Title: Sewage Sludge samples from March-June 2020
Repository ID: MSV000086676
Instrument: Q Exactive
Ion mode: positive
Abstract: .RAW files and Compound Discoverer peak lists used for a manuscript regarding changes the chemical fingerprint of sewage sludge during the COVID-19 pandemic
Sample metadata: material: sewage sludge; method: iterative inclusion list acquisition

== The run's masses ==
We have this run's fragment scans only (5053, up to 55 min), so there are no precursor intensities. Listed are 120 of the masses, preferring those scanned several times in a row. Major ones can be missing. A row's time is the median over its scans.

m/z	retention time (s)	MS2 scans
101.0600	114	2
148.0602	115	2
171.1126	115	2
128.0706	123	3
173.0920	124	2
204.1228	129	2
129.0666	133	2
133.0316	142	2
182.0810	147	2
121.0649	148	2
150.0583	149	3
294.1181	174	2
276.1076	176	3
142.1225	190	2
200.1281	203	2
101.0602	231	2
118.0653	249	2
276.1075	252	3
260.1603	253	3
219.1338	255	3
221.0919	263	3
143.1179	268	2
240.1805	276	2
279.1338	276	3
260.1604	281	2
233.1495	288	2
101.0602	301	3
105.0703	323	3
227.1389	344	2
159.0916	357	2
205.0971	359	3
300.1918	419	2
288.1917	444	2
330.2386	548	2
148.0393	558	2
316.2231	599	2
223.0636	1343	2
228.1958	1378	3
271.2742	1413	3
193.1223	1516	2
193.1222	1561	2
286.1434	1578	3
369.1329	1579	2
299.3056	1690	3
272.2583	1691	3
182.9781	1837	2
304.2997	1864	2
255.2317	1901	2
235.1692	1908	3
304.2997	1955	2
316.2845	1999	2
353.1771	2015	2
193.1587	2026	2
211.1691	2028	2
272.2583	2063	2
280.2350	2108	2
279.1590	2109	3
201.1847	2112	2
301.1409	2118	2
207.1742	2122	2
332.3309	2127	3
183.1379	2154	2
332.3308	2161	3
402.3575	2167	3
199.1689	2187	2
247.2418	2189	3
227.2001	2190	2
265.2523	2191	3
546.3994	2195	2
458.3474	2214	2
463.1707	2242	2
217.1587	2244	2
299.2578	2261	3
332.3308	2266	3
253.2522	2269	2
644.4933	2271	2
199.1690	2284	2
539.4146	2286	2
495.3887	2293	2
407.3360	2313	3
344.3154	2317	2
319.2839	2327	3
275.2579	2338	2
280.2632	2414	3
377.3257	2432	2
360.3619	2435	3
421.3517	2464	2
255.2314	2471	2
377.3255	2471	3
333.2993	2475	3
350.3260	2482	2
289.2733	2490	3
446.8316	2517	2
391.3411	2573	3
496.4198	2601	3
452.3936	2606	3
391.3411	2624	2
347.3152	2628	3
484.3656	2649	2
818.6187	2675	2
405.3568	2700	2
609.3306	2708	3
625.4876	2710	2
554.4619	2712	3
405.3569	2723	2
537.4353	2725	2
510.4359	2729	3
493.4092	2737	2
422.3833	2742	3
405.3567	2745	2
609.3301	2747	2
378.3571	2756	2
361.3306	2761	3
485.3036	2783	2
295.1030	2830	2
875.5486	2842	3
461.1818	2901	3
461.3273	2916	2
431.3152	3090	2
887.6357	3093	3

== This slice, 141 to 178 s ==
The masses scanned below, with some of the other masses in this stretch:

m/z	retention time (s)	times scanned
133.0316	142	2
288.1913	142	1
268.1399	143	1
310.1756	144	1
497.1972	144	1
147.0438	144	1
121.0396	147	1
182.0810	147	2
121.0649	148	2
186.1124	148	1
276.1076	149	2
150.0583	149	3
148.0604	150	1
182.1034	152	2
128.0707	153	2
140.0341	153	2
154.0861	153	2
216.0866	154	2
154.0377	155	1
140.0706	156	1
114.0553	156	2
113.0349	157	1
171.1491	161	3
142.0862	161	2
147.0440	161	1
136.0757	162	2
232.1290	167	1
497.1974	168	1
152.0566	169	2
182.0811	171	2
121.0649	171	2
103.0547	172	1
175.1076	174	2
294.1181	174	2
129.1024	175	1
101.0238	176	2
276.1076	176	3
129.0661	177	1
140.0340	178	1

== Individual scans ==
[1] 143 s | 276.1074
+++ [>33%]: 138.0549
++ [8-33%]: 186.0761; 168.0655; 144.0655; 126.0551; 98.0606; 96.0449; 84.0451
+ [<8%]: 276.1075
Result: Peaks explained: 138.0549 C7H8NO2+, 126.0551 C6H8NO2+. Ion formula C11H18NO7+; adduct and structure open. Estimated probability 1.00. Likely class: Organooxygen compounds.

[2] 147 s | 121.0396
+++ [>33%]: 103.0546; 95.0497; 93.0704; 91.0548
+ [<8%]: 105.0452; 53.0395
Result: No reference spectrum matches. No confident formula. Low-mass fragments fit 105.0452 C6H5N2+.

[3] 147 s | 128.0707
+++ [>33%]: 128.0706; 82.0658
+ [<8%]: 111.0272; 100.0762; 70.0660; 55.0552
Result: Peaks explained: 100.0762 C5H10NO+, 82.0658 C5H8N+, 70.0660 C4H8N+. Ion formula C6H10NO2+; adduct and structure open. Estimated probability 1.00.

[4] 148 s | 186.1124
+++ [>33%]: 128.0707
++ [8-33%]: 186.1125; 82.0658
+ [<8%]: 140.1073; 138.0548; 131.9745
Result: Assigned product ions: 128.0707 C6H10NO2+, 82.0658 C5H8N+. Ion formula C9H16NO3+; adduct and structure open. Estimated probability 1.00. Likely class: Carboxylic acids and derivatives.

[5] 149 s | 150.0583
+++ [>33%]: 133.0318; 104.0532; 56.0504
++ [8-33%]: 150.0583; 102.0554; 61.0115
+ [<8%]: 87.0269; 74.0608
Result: Losses: CH2O2 (formic acid (or H2O + CO)) to 104.0532. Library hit: Methionine; C5H11NO2S; [M+H]+; OC(=O)C(N)CCSC. Compound class: Carboxylic acids and derivatives.

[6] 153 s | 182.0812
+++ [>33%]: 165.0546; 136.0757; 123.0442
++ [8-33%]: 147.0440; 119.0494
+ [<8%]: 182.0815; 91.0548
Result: Fragment formulas: 165.0546 C9H9O3+, 147.0440 C9H7O2+, 136.0757 C8H10NO+, 123.0442 C7H7O2+, 119.0494 C8H7O+, 91.0548 C7H7+. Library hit: Tyrosine; C9H11NO3; [M+H]+; NC(Cc1ccc(O)cc1)C(=O)O. Belongs to Organic acids and derivatives > Carboxylic acids and derivatives.

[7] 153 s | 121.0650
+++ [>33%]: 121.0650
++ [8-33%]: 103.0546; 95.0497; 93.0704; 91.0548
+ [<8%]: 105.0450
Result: Peaks explained: 103.0546 C8H7+, 95.0497 C6H7O+, 93.0704 C7H9+, 91.0548 C7H7+. Ion formula C8H9O+; adduct and structure open. Estimated probability 1.00.

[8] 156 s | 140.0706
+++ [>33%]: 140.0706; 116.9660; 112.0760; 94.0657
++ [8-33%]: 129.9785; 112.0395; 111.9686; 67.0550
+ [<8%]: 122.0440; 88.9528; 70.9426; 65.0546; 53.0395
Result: Fragments: 112.0760 C6H10NO+, 94.0657 C6H8N+, 67.0550 C5H7+. Ion formula C7H10NO2+; adduct and structure open. Estimated probability 0.99.

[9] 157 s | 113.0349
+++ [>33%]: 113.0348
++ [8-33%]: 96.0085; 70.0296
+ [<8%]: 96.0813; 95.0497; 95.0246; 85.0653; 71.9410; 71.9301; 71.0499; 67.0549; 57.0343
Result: The precursor loses H3N (ammonia) to 96.0085, H2O (water) to 95.0246. [M+H]+ of Uracil (C4H4N2O2); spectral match. O=c1cc[nH]c(=O)[nH]1. (Organoheterocyclic compounds > Diazines)

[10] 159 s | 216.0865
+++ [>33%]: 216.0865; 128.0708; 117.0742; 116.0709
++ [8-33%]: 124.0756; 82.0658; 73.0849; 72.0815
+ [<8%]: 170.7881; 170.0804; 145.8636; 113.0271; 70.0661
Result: Fragments: 128.0708 C6H10NO2+, 116.0709 C5H10NO2+, 82.0658 C5H8N+, 72.0815 C4H10N+. Ion C9H14NO5+, likely [M+H]+ of C9H13NO5; structure open. Estimated probability 0.97. Likely class: Carboxylic acids and derivatives.
Possible structures for C9H13NO5 [M+H]+ (probability):
O=C(O)C(=O)CCN1CCCC1C(=O)O (in silico), p=18%
Succinyl-L-proline, O=C(O)CCC(=O)N1CCCC1C(=O)O, p=7%
none of these, p=75%

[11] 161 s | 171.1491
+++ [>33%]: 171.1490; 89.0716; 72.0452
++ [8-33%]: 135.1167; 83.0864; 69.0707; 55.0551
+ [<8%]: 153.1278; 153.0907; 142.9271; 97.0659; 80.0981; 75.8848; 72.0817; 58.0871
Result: Peaks explained: 89.0716 C3H9N2O+, 72.0452 C3H6NO+. Tentatively 3-Cyclohexyl-1,1-dimethylurea, CN(C)C(=O)NC1CCCCC1 (C9H18N2O, [M+H]+). Estimated probability 0.59.
Possible structures for C9H18N2O [M+H]+ (probability):
3-Cyclohexyl-1,1-dimethylurea, CN(C)C(=O)NC1CCCCC1, p=59%
none of these, p=41%

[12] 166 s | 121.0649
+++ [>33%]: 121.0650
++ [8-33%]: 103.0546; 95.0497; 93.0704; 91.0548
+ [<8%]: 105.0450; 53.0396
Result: Fragment formulas: 103.0546 C8H7+, 93.0704 C7H9+, 91.0548 C7H7+. Ion formula C8H9O+; adduct and structure open. Estimated probability 1.00.

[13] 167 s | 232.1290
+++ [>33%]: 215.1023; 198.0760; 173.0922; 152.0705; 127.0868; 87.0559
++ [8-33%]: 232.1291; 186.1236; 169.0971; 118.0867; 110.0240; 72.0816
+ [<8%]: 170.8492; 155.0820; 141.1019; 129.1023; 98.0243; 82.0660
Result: Fragment formulas: 173.0922 C7H13N2O3+, 152.0705 C8H10NO2+, 87.0559 C3H7N2O+. Ion C9H18N3O4+, likely [M+H]+ of C9H17N3O4; structure open. Estimated probability 0.98. Likely class: Carboxylic acids and derivatives.
Possible structures for C9H17N3O4 [M+H]+ (probability):
Asn-Val, CC(C)C(NC(=O)C(N)CC(N)=O)C(=O)O, p=32%
none of these, p=68%

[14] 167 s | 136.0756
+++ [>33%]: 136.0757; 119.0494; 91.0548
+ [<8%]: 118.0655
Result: Fragments: 119.0494 C8H7O+, 91.0548 C7H7+. Ion formula C8H10NO+; adduct and structure open. May be an in-source fragment. Estimated probability 1.00.

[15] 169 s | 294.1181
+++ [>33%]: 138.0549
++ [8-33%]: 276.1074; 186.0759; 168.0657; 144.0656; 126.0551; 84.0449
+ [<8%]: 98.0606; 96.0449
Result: Assigned product ions: 144.0656 C6H10NO3+, 138.0549 C7H8NO2+, 126.0551 C6H8NO2+. C11H19NO8, seen as [M+H]+. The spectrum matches N-Acetylmuramic Acid, C(C)(OC1C(O)C(CO)OC(O)C1NC(C)=O)C(=O)O (MSI level 2). Belongs to Organooxygen compounds.

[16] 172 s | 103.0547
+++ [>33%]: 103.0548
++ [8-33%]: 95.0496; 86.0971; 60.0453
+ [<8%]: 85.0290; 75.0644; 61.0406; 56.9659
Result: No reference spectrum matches. No confident formula.

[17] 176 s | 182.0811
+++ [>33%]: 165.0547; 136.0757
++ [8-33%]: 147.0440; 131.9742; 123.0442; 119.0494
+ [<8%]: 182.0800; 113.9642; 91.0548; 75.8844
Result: The precursor loses H3N (ammonia) to 165.0547, CH2O2 (formic acid (or H2O + CO)) to 136.0757. Characteristic ions: 136.0757 tyrosine immonium. [M+H]+, C9H11NO3, NC(Cc1ccc(O)cc1)C(=O)O, Tyrosine [level 2]. (Organic acids and derivatives / Carboxylic acids and derivatives)

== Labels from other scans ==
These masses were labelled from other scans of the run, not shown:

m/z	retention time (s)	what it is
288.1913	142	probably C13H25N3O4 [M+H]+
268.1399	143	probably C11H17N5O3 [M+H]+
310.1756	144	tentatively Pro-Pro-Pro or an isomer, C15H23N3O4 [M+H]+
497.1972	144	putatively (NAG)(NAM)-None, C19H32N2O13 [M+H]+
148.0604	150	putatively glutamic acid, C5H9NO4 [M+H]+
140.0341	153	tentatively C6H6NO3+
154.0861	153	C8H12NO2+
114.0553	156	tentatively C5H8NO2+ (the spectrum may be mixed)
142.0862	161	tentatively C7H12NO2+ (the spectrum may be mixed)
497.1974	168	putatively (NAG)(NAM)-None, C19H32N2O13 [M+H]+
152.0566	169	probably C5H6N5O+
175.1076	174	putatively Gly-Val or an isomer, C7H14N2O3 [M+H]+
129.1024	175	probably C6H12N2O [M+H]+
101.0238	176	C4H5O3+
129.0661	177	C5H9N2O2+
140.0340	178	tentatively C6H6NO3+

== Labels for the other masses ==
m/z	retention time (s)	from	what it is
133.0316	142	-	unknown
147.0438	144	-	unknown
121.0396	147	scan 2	unknown
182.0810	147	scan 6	putatively Tyrosine, C9H11NO3 [M+H]+
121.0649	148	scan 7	C8H9O+
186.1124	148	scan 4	C9H16NO3+
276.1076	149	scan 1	C11H18NO7+
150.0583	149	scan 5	putatively Methionine, C5H11NO2S [M+H]+
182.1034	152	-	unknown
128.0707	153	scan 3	C6H10NO2+
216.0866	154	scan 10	probably C9H13NO5 [M+H]+
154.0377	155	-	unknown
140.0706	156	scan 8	C7H10NO2+
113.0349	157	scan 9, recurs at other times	putatively Uracil, C4H4N2O2 [M+H]+ (perhaps background, or a peak's tail)
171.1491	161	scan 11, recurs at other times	tentatively 3-Cyclohexyl-1,1-dimethylurea, C9H18N2O [M+H]+ (perhaps background, or a peak's tail)
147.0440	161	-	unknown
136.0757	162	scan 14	C8H10NO+
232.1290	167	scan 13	probably C9H17N3O4 [M+H]+
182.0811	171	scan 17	putatively Tyrosine, C9H11NO3 [M+H]+
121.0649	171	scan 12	C8H9O+
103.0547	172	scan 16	unknown
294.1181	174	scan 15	putatively N-Acetylmuramic Acid, C11H19NO8 [M+H]+
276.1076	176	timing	probably [M+H-H2O]+ of the molecule that gives 294.1181 (putatively N-Acetylmuramic Acid)

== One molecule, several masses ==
- At 174 s, 2 masses probably come from one molecule, putatively N-Acetylmuramic Acid (C11H19NO8): 294.1181 [M+H]+ and 276.1076 [M+H-H2O]+.